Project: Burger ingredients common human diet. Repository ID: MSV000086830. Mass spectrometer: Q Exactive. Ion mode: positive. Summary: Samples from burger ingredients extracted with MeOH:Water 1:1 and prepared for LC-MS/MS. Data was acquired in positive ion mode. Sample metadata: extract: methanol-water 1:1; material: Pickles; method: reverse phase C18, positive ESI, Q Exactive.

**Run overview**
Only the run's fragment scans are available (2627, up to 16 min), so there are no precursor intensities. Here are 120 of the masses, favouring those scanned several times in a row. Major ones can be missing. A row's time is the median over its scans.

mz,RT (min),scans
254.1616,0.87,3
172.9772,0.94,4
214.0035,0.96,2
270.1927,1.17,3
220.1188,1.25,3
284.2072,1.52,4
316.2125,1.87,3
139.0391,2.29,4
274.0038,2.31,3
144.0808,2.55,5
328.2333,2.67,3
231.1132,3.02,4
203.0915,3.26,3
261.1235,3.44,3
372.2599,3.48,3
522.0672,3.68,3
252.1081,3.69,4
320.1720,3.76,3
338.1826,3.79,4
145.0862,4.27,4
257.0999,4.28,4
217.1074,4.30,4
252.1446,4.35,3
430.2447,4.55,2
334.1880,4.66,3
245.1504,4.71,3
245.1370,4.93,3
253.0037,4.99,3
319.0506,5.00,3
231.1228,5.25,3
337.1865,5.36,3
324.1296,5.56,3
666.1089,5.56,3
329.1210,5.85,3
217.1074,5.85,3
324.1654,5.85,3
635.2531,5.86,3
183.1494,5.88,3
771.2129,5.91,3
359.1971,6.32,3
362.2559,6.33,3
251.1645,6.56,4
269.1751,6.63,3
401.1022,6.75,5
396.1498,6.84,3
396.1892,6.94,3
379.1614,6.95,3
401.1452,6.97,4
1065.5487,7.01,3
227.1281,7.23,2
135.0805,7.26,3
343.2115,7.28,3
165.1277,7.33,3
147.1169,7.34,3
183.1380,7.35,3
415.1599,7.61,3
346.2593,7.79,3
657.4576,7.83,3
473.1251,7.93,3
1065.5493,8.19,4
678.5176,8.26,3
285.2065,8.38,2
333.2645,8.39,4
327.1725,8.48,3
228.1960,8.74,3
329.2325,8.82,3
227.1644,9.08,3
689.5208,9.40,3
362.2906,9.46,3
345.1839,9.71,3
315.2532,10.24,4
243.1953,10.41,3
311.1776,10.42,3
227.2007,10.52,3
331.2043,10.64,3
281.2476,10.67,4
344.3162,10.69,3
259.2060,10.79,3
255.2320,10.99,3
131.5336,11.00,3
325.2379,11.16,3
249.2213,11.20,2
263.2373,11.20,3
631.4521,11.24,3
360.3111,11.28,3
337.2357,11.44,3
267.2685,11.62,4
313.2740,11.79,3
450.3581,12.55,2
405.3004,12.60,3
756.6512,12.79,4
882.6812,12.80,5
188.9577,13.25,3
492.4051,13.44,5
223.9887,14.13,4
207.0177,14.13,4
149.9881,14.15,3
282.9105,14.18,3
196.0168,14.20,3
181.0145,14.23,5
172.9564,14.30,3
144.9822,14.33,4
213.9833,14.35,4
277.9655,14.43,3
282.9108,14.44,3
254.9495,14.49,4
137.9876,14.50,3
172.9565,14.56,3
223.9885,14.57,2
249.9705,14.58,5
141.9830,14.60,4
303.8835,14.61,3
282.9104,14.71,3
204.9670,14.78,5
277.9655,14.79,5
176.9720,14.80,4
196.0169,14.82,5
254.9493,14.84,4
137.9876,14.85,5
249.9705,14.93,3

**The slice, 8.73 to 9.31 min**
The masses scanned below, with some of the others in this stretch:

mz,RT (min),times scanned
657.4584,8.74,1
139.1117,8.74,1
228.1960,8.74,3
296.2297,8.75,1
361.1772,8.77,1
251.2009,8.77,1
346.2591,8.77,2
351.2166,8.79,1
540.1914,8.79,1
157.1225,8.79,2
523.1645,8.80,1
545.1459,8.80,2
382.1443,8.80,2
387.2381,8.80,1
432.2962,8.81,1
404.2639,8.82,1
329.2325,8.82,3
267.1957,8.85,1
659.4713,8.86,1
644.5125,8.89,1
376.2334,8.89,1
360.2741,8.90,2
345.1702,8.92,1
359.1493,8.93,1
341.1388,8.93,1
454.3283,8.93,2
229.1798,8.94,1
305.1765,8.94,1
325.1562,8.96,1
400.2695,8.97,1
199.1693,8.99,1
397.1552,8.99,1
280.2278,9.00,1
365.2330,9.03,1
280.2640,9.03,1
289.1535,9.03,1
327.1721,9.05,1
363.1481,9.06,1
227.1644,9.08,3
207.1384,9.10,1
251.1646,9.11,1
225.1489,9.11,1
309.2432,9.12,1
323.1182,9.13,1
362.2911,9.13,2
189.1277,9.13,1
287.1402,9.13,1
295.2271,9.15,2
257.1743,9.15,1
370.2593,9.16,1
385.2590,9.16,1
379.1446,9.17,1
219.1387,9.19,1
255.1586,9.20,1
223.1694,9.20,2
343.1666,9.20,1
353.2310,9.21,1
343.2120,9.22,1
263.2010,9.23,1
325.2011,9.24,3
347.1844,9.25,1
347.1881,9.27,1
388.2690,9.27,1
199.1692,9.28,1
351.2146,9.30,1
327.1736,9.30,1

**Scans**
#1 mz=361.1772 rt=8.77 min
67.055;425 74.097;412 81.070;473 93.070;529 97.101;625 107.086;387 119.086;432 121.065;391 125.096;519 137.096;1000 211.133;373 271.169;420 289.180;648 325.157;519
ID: Precursor loses 2 H2O to 325.157. Fragments with one fitting formula: 137.096 C9H13O+, 125.096 C8H13O+, 121.065 C8H9O+, 119.086 C9H11+, 107.086 C8H11+, 97.101 C7H13+, 93.070 C7H9+, 81.070 C6H9+, 74.097 C4H12N+, 67.055 C5H7+. Formula: undetermined. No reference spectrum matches.

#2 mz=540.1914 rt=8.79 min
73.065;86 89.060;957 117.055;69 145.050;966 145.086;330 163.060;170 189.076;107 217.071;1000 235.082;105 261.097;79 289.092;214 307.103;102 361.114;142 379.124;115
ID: [M+NH4]+ of C21H30O15; best candidate, uncertain: CC(O)C(=O)OC(C)C(=O)OC(C)C(=O)OC(C)C(=O)OC(C)C(=O)OC(C)C(=O)OC(C)C(=O)O. Likely class: Carboxylic acids and derivatives.
Peak assignments: m/z 379.124 C15H23O11+ | m/z 361.114 C15H21O10+ | m/z 307.103 C12H19O9+ | m/z 289.092 C12H17O8+ | m/z 261.097 C11H17O7+ | m/z 235.082 C9H15O7+ | m/z 217.071 C9H13O6+ | m/z 189.076 C8H13O5+ | m/z 163.060 C6H11O5+ | m/z 145.086 C7H13O3+ | m/z 145.050 C6H9O4+ | m/z 117.055 C5H9O3+ | m/z 89.060 C4H9O2+ | m/z 73.065 C4H9O+
Possible structures for C21H30O15 [M+NH4]+ (probability): CC(O)C(=O)OC(C)C(=O)OC(C)C(=O)OC(C)C(=O)OC(C)C(=O)OC(C)C(=O)OC(C)C(=O)O: 67% | none of these: 33%

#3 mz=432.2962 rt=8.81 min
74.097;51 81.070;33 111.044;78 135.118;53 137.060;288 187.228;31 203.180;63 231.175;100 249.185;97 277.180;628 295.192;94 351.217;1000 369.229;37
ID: Fragments with one fitting formula: 111.044 C6H7O2+, 74.097 C4H12N+. Formula: undetermined. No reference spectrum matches.

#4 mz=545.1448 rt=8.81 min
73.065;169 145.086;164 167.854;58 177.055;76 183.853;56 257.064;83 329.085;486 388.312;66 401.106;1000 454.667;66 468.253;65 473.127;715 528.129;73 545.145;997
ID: Appears at about the same time as scan 2, and the two masses fit one molecule, C21H30O15, as [M+NH4]+ there and [M+Na]+ here. Going by this scan only: Fragments with one fitting formula: 145.086 C7H13O3+, 73.065 C4H9O+. Formula: undetermined. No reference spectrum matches.

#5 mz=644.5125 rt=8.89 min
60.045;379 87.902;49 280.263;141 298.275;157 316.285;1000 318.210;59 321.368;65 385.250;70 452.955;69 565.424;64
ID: Best ion formula, uncertain: C36H70NO8+.
Peak assignments: m/z 316.285 C18H38NO3+ | m/z 298.275 C18H36NO2+ | m/z 280.263 C18H34NO+ | m/z 60.045 C2H6NO+

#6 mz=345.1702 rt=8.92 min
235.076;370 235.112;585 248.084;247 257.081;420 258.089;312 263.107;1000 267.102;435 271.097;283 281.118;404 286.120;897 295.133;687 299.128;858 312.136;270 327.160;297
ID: The ion is C20H25O5+. Likely class: Benzene and substituted derivatives.
Peak assignments: m/z 327.160 C20H23O4+ (H2O lost) | m/z 312.136 C19H20O4+• | m/z 299.128 C18H19O4+ (C2H6O lost) | m/z 295.133 C19H19O3+ | m/z 286.120 C17H18O4+• | m/z 281.118 C18H17O3+ | m/z 271.097 C16H15O4+ (C4H10O lost) | m/z 267.102 C17H15O3+ | m/z 263.107 C18H15O2+ | m/z 258.089 C15H14O4+• | m/z 257.081 C15H13O4+ (C5H12O lost) | m/z 248.084 C17H12O2+• | m/z 235.112 C17H15O+

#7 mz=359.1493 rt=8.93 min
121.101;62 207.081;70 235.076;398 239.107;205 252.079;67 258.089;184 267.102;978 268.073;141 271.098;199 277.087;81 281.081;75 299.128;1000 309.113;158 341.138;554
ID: C20H23O6+; most likely C20H22O6 as [M+H]+. No structure assigned.
Peak assignments: m/z 341.138 C20H21O5+ (H2O lost) | m/z 309.113 C19H17O4+ | m/z 299.128 C18H19O4+ (C2H4O2 lost) | m/z 281.081 C17H13O4+ | m/z 277.087 C18H13O3+ | m/z 271.098 C16H15O4+ (C4H8O2 lost) | m/z 268.073 C16H12O4+• | m/z 267.102 C17H15O3+ (C3H8O3 lost) | m/z 258.089 C15H14O4+• | m/z 239.107 C16H15O2+ | m/z 207.081 C15H11O+
Possible structures for C20H22O6 [M+H]+ (probability): COc1cc(CC2CO2)cc(-c2cc(CC3CO3)cc(OC)c2O)c1O: 10% | COc1cc(C=CCO)cc(-c2cc(C=CCO)cc(OC)c2O)c1O: 10% | none of these: 80%

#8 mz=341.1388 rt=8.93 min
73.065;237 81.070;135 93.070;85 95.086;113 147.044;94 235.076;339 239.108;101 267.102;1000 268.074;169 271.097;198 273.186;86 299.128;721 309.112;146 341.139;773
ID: Elutes with scan 7, and together they fit one molecule, C20H22O6, as [M+H]+ there and [M+H-H2O]+ here. That would make the ion C20H21O5+.
Peak assignments: m/z 341.139 C20H21O5+ precursor | m/z 309.112 C19H17O4+ (CH4O lost) | m/z 299.128 C18H19O4+ (C2H2O lost) | m/z 271.097 C16H15O4+ (C4H6O lost) | m/z 268.074 C16H12O4+• | m/z 267.102 C17H15O3+ (C3H6O2 lost) | m/z 239.108 C16H15O2+ | m/z 235.076 C16H11O2+ | m/z 147.044 C9H7O2+ | m/z 95.086 C7H11+ | m/z 93.070 C7H9+ | m/z 81.070 C6H9+ | m/z 73.065 C4H9O+

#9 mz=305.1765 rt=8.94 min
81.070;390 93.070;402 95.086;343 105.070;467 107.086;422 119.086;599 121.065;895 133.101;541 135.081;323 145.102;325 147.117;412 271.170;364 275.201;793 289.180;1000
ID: Best ion formula, uncertain: C18H25O4+.
Peak assignments: m/z 147.117 C11H15+ | m/z 145.102 C11H13+ | m/z 135.081 C9H11O+ | m/z 121.065 C8H9O+ | m/z 119.086 C9H11+ | m/z 107.086 C8H11+ | m/z 105.070 C8H9+ | m/z 95.086 C7H11+ | m/z 93.070 C7H9+ | m/z 81.070 C6H9+

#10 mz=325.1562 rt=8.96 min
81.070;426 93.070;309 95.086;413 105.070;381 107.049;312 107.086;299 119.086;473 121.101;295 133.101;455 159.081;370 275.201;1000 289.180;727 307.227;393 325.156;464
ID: Precursor loses HCl to 289.180. Fragments with one fitting formula: 119.086 C9H11+, 107.086 C8H11+, 107.049 C7H7O+, 105.070 C8H9+, 95.086 C7H11+, 93.070 C7H9+, 81.070 C6H9+. Formula: undetermined. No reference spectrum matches.

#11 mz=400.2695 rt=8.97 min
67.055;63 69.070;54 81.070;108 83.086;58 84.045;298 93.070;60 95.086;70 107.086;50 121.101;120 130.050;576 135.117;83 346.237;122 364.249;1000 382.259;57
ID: The ion is C21H38NO6+.
Peak assignments: m/z 382.259 C21H36NO5+ (H2O lost) | m/z 364.249 C21H34NO4+ (2 H2O lost) | m/z 346.237 C21H32NO3+ (3 H2O lost) | m/z 130.050 C5H8NO3+ | m/z 107.086 C8H11+ | m/z 95.086 C7H11+ | m/z 93.070 C7H9+ | m/z 84.045 C4H6NO+ | m/z 83.086 C6H11+ | m/z 81.070 C6H9+ | m/z 69.070 C5H9+ | m/z 67.055 C5H7+
Possible structures for C21H37NO6 [M+H]+ (probability): O=C(O)C1CCC(=O)N1C(=O)CCCCCCCCCCCCCC(O)CO (in silico): 4% | CCCCCCC(O)C(O)CCCCCCCC(=O)N1C(=O)CCC1C(=O)O (in silico): 4% | O=C(O)C1CCC(=O)N1C(=O)CCCCCCCCC(O)CCCCCCO (in silico): 3% | none of these: 89%

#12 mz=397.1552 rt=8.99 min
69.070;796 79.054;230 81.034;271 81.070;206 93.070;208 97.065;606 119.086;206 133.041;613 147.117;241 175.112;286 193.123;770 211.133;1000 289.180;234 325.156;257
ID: Fragments with one fitting formula: 147.117 C11H15+, 119.086 C9H11+, 97.065 C6H9O+, 93.070 C7H9+, 81.070 C6H9+, 81.034 C5H5O+, 79.054 C6H7+, 69.070 C5H9+. Formula: undetermined. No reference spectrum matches.

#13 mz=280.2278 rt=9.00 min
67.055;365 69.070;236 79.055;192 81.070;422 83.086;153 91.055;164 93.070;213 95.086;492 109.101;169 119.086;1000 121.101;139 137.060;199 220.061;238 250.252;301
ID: Best ion formula, uncertain: C17H30NO2+.
Peak assignments: m/z 137.060 C8H9O2+ | m/z 119.086 C9H11+ | m/z 109.101 C8H13+ | m/z 95.086 C7H11+ | m/z 93.070 C7H9+ | m/z 91.055 C7H7+ | m/z 83.086 C6H11+ | m/z 81.070 C6H9+ | m/z 79.055 C6H7+ | m/z 69.070 C5H9+ | m/z 67.055 C5H7+

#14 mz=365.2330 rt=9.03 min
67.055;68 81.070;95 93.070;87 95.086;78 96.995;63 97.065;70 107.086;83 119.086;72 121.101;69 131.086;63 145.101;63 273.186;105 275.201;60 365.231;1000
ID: The ion is C21H33O5+.
Peak assignments: m/z 365.231 C21H33O5+ precursor | m/z 275.201 C18H27O2+ (C3H6O3 lost) | m/z 273.186 C18H25O2+ (C3H8O3 lost) | m/z 145.101 C11H13+ | m/z 131.086 C10H11+ | m/z 119.086 C9H11+ | m/z 107.086 C8H11+ | m/z 97.065 C6H9O+ | m/z 95.086 C7H11+ | m/z 93.070 C7H9+ | m/z 81.070 C6H9+ | m/z 67.055 C5H7+

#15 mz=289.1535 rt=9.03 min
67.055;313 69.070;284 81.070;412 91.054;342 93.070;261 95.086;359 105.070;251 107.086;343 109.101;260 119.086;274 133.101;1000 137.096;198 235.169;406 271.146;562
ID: Best ion formula, uncertain: C12H27NaO4P+. This spectrum alone may not be enough to confirm it.
Peak assignments: m/z 137.096 C9H13O+ | m/z 119.086 C9H11+ | m/z 109.101 C8H13+ | m/z 107.086 C8H11+ | m/z 105.070 C8H9+ | m/z 95.086 C7H11+ | m/z 93.070 C7H9+ | m/z 91.054 C7H7+ | m/z 81.070 C6H9+ | m/z 69.070 C5H9+ | m/z 67.055 C5H7+
Possible structures for C12H27O4P [M+Na]+ (probability): Tributyl phosphate, CCCCOP(=O)(OCCCC)OCCCC: 35% | none of these: 65%

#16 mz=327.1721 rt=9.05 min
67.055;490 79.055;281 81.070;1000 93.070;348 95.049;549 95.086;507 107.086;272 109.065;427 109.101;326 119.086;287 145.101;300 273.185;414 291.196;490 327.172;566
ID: Formula candidates: C17H28O4P+, score 0.61. Top candidate: [M+H]+ of C17H27O4P. Assuming C17H28O4P+: assigned product ions: 145.101 C11H13+, 119.086 C9H11+, 109.101 C8H13+, 109.065 C7H9O+, 107.086 C8H11+, 95.086 C7H11+, 95.049 C6H7O+, 93.070 C7H9+, 81.070 C6H9+, 79.055 C6H7+, 67.055 C5H7+. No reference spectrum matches.

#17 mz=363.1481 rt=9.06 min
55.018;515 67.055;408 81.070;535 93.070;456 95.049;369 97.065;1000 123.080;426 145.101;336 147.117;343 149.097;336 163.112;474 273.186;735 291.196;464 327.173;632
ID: Fragments with one fitting formula: 163.112 C11H15O+, 149.097 C10H13O+, 147.117 C11H15+, 145.101 C11H13+, 123.080 C8H11O+, 97.065 C6H9O+, 95.049 C6H7O+, 93.070 C7H9+, 81.070 C6H9+, 67.055 C5H7+, 55.018 C3H3O+. Formula: undetermined. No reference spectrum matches.

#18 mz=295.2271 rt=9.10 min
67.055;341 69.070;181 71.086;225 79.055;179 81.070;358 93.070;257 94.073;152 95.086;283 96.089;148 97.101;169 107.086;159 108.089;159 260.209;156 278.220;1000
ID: The ion is C18H31O3+.
Peak assignments: m/z 107.086 C8H11+ | m/z 97.101 C7H13+ | m/z 95.086 C7H11+ | m/z 93.070 C7H9+ | m/z 81.070 C6H9+ | m/z 79.055 C6H7+ | m/z 71.086 C5H11+ | m/z 69.070 C5H9+ | m/z 67.055 C5H7+

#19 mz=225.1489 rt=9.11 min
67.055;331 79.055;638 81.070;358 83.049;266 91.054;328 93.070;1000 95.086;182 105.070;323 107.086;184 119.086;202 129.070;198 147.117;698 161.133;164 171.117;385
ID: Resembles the [M+H-H2O]+ spectrum of Dodecanedioic acid (O=C(O)CCCCCCCCCCC(=O)O, m/z 213.1485); the precursor differs by +C. Ion formula C13H21O3+. The link is tentative.
Peak assignments: m/z 171.117 C13H15+ (3 H2O lost) | m/z 161.133 C12H17+ (CH2O2 + H2O lost) | m/z 147.117 C11H15+ (C2H6O3 lost) | m/z 129.070 C10H9+ | m/z 119.086 C9H11+ | m/z 107.086 C8H11+ | m/z 105.070 C8H9+ | m/z 95.086 C7H11+ | m/z 93.070 C7H9+ | m/z 91.054 C7H7+ | m/z 83.049 C5H7O+ | m/z 81.070 C6H9+ | m/z 79.055 C6H7+ | m/z 67.055 C5H7+

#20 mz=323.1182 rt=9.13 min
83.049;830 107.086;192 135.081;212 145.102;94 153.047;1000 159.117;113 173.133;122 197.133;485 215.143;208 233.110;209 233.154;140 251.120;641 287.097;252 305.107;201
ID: Precursor loses H2O to 305.107, 2 H2O to 287.097. Fragments with one fitting formula: 159.117 C12H15+, 145.102 C11H13+, 107.086 C8H11+, 83.049 C5H7O+. Formula candidates: C18H21NaO2P+, score 0.20. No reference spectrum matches.

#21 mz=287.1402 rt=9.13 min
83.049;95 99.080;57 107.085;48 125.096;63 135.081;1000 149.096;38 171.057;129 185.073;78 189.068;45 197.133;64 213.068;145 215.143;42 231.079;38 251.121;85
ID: Formula candidates: C14H24O4P+, score 0.68; C15H24ClO3+, score 0.14. Top candidate: [M+H]+ of C14H23O4P. Assuming C14H24O4P+: fragments: 213.068 C10H14O3P+, 189.068 C8H14O3P+, 135.081 C9H11O+, 125.096 C8H13O+, 107.085 C8H11+, 99.080 C6H11O+, 83.049 C5H7O+. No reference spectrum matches.

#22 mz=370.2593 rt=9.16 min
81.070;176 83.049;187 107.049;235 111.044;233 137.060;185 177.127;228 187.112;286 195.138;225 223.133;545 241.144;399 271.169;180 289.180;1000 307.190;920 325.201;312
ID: The ion is C20H36NO5+.
Peak assignments: m/z 325.201 C18H29O5+ (C2H7N lost) | m/z 307.190 C18H27O4+ | m/z 289.180 C18H25O3+ | m/z 271.169 C18H23O2+ | m/z 241.144 C13H21O4+ | m/z 223.133 C13H19O3+ | m/z 195.138 C12H19O2+ | m/z 187.112 C13H15O+ | m/z 177.127 C12H17O+ | m/z 137.060 C8H9O2+ | m/z 111.044 C6H7O2+ | m/z 107.049 C7H7O+ | m/z 83.049 C5H7O+ | m/z 81.070 C6H9+

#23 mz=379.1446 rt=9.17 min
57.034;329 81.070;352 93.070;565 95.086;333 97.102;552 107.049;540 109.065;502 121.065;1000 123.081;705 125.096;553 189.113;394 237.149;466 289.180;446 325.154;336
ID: Fragments with one fitting formula: 125.096 C8H13O+, 123.081 C8H11O+, 121.065 C8H9O+, 109.065 C7H9O+, 107.049 C7H7O+, 97.102 C7H13+, 95.086 C7H11+, 93.070 C7H9+, 81.070 C6H9+, 57.034 C3H5O+. Formula: undetermined. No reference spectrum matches.

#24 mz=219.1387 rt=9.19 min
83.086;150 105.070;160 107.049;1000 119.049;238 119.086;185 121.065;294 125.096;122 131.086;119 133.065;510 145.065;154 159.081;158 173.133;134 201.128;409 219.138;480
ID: The ion is C14H19O2+.
Peak assignments: m/z 219.138 C14H19O2+ precursor | m/z 201.128 C14H17O+ (H2O lost) | m/z 173.133 C13H17+ (CH2O2 lost) | m/z 159.081 C11H11O+ (C3H8O lost) | m/z 145.065 C10H9O+ (C4H10O lost) | m/z 133.065 C9H9O+ (C5H10O lost) | m/z 131.086 C10H11+ (C4H8O2 lost) | m/z 125.096 C8H13O+ (C6H6O lost) | m/z 121.065 C8H9O+ (C6H10O lost) | m/z 119.086 C9H11+ | m/z 119.049 C8H7O+ | m/z 107.049 C7H7O+ | m/z 105.070 C8H9+ | m/z 83.086 C6H11+

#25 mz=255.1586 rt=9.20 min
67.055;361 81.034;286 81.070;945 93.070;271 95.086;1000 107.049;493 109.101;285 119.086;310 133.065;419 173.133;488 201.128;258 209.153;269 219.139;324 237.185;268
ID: The ion is C14H23O4+.
Peak assignments: m/z 219.139 C14H19O2+ (2 H2O lost) | m/z 209.153 C13H21O2+ (CH2O2 lost) | m/z 201.128 C14H17O+ (3 H2O lost) | m/z 173.133 C13H17+ | m/z 133.065 C9H9O+ | m/z 119.086 C9H11+ | m/z 109.101 C8H13+ | m/z 107.049 C7H7O+ | m/z 95.086 C7H11+ | m/z 93.070 C7H9+ | m/z 81.070 C6H9+ | m/z 81.034 C5H5O+ | m/z 67.055 C5H7+

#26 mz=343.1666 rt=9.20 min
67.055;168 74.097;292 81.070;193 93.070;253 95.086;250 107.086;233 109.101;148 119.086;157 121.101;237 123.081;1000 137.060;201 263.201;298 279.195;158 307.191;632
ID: Precursor loses HCl to 307.191, HPO3 to 263.201. Fragments with one fitting formula: 137.060 C8H9O2+, 123.081 C8H11O+, 119.086 C9H11+, 109.101 C8H13+, 107.086 C8H11+, 95.086 C7H11+, 93.070 C7H9+, 81.070 C6H9+, 74.097 C4H12N+, 67.055 C5H7+. Formula: undetermined. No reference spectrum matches.

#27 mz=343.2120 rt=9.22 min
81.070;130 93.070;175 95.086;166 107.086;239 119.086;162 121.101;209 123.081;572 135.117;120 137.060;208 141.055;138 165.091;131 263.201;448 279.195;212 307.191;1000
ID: The ion is C18H31O6+.
Peak assignments: m/z 307.191 C18H27O4+ (2 H2O lost) | m/z 279.195 C17H27O3+ (CH2O2 + H2O lost) | m/z 263.201 C17H27O2+ (CH4O4 lost) | m/z 165.091 C10H13O2+ | m/z 141.055 C7H9O3+ | m/z 137.060 C8H9O2+ | m/z 123.081 C8H11O+ | m/z 119.086 C9H11+ | m/z 107.086 C8H11+ | m/z 95.086 C7H11+ | m/z 93.070 C7H9+ | m/z 81.070 C6H9+

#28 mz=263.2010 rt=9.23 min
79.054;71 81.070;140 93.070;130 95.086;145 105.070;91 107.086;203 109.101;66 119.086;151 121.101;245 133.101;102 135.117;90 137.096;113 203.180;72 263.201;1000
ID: The ion is C17H27O2+.
Peak assignments: m/z 263.201 C17H27O2+ precursor | m/z 203.180 C15H23+ (C2H4O2 lost) | m/z 137.096 C9H13O+ | m/z 119.086 C9H11+ | m/z 109.101 C8H13+ | m/z 107.086 C8H11+ | m/z 105.070 C8H9+ | m/z 95.086 C7H11+ | m/z 93.070 C7H9+ | m/z 81.070 C6H9+ | m/z 79.054 C6H7+

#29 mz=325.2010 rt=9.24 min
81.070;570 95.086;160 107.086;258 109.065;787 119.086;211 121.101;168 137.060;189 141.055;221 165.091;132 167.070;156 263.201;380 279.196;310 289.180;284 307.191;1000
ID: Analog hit: FA 18:2;O3 | [M+H-2H2O]+ | delta +31.9898 | +O2. Ion formula C18H29O5+. The scaffold is a hypothesis.
Peak assignments: m/z 307.191 C18H27O4+ (H2O lost) | m/z 289.180 C18H25O3+ (2 H2O lost) | m/z 279.196 C17H27O3+ (CH2O2 lost) | m/z 167.070 C9H11O3+ | m/z 165.091 C10H13O2+ | m/z 141.055 C7H9O3+ | m/z 137.060 C8H9O2+ | m/z 119.086 C9H11+ | m/z 109.065 C7H9O+ | m/z 107.086 C8H11+ | m/z 95.086 C7H11+ | m/z 81.070 C6H9+

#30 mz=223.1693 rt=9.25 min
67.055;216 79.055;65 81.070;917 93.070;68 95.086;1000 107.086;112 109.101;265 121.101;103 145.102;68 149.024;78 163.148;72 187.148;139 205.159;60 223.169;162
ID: The ion is C14H23O2+.
Peak assignments: m/z 223.169 C14H23O2+ precursor | m/z 205.159 C14H21O+ (H2O lost) | m/z 187.148 C14H19+ (2 H2O lost) | m/z 163.148 C12H19+ (C2H4O2 lost) | m/z 145.102 C11H13+ | m/z 109.101 C8H13+ | m/z 107.086 C8H11+ | m/z 95.086 C7H11+ | m/z 93.070 C7H9+ | m/z 81.070 C6H9+ | m/z 79.055 C6H7+ | m/z 67.055 C5H7+

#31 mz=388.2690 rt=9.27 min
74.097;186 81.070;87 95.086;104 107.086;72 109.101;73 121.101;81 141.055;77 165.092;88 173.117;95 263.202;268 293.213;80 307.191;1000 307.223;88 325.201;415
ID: Formula candidates: C20H38NO6+, score 0.62. Assuming C20H38NO6+: assigned product ions: 325.201 C18H29O5+, 307.191 C18H27O4+, 293.213 C18H29O3+, 263.202 C17H27O2+, 173.117 C9H17O3+, 165.092 C10H13O2+, 141.055 C7H9O3+, 109.101 C8H13+, 107.086 C8H11+, 95.086 C7H11+, 81.070 C6H9+, 74.097 C4H12N+. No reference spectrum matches.

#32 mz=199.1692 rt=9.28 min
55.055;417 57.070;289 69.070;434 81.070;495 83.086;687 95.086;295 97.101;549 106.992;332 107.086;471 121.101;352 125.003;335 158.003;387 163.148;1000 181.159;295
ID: The ion is C12H23O2+.
Peak assignments: m/z 181.159 C12H21O+ (H2O lost) | m/z 163.148 C12H19+ (2 H2O lost) | m/z 107.086 C8H11+ | m/z 97.101 C7H13+ | m/z 95.086 C7H11+ | m/z 83.086 C6H11+ | m/z 81.070 C6H9+ | m/z 69.070 C5H9+ | m/z 57.070 C4H9+ | m/z 55.055 C4H7+
Possible structures (probability): 5-Dodecanolide, CCCCCCCC1CCCC(=O)O1 as [M+H]+: 9% | 3-hydroxylauric acid, CCCCCCCCCC(O)CC(=O)O as [M+H-H2O]+: 6% | 12-Hydroxy lauric acid, O=C(O)CCCCCCCCCCCO as [M+H-H2O]+: 4% | none of these: 81%

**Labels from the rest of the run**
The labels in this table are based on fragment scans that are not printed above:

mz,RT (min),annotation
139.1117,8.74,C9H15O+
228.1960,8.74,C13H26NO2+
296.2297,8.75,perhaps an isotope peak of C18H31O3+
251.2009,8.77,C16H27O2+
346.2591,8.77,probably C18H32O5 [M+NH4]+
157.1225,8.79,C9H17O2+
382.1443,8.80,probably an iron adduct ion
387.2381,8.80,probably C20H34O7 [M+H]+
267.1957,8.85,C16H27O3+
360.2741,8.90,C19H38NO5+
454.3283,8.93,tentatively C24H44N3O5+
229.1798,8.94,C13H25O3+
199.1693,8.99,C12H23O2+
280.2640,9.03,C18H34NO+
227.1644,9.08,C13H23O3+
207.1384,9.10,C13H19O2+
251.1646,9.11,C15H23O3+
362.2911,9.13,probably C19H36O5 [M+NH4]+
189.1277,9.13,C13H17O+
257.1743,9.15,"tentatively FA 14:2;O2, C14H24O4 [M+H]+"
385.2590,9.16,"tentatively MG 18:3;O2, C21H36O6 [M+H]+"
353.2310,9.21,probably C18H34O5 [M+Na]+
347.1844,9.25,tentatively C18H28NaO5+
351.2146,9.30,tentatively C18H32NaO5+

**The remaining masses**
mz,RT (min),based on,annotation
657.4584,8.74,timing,probably [2M+H]+ of the molecule that gives 346.2591 (C18H32O5)
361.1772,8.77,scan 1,not assigned
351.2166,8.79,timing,probably [M+H-2H2O]+ of the molecule that gives 387.2381 (C20H34O7)
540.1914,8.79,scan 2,"tentatively CC(O)C(=O)OC(C)C(=O)OC(C)C(=O)OC(C)C(=O)OC(C)C(=O)OC(C)C(=O)OC(C)C(=O)O, C21H30O15 [M+NH4]+"
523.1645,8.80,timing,probably [M+H]+ of the molecule that gives 540.1914 (C21H30O15)
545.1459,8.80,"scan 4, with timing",probably [M+Na]+ of the molecule that gives 540.1914 (C21H30O15)
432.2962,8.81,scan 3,not assigned
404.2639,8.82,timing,probably [M+NH4]+ of the molecule that gives 387.2381 (C20H34O7)
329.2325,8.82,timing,probably [M+H]+ of the molecule that gives 346.2591 (C18H32O5)
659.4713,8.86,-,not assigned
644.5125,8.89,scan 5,tentatively C36H70NO8+
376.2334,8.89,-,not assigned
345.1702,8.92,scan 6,C20H25O5+
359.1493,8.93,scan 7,probably C20H22O6 [M+H]+
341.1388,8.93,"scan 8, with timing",probably [M+H-H2O]+ of the molecule that gives 359.1493 (C20H22O6)
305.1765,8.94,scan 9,tentatively C18H25O4+
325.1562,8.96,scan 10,not assigned
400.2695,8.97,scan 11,C21H38NO6+
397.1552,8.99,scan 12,not assigned
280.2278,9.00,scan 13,tentatively C17H30NO2+
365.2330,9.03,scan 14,C21H33O5+
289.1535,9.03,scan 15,tentatively C12H27NaO4P+
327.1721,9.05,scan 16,not assigned
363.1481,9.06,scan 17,not assigned
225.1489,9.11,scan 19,C13H21O3+
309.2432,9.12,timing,probably [M+H-2H2O]+ of the molecule that gives 362.2911 (C19H36O5)
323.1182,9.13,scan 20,not assigned
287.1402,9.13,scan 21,not assigned
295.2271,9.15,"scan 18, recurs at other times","C18H31O3+ (perhaps background, or a peak's tail)"
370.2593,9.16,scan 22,C20H36NO5+
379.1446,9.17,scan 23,not assigned
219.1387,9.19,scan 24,C14H19O2+
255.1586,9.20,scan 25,C14H23O4+
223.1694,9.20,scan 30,C14H23O2+
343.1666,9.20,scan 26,not assigned
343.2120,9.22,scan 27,C18H31O6+
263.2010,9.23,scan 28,C17H27O2+
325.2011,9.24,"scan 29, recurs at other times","C18H29O5+ (perhaps background, or a peak's tail)"
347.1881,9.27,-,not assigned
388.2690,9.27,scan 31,not assigned
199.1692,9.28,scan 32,C12H23O2+
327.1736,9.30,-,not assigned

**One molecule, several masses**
- At 8.77 min, 3 masses probably come from one molecule, C18H32O5: 346.2591 [M+NH4]+, 329.2325 [M+H]+ and 657.4584 [2M+H]+.
- At 8.79 min, 3 masses probably come from one molecule, tentatively CC(O)C(=O)OC(C)C(=O)OC(C)C(=O)OC(C)C(=O)OC(C)C(=O)OC(C)C(=O)OC(C)C(=O)O (C21H30O15): 540.1914 [M+NH4]+, 523.1645 [M+H]+ and 545.1459 [M+Na]+.
- At 8.80 min, 3 masses probably come from one molecule, C20H34O7: 387.2381 [M+H]+, 404.2639 [M+NH4]+ and 351.2166 [M+H-2H2O]+.
- At 8.93 min, 2 masses probably come from one molecule, C20H22O6: 359.1493 [M+H]+ and 341.1388 [M+H-H2O]+.
- At 9.13 min, 2 masses probably come from one molecule, C19H36O5: 362.2911 [M+NH4]+ and 309.2432 [M+H-2H2O]+.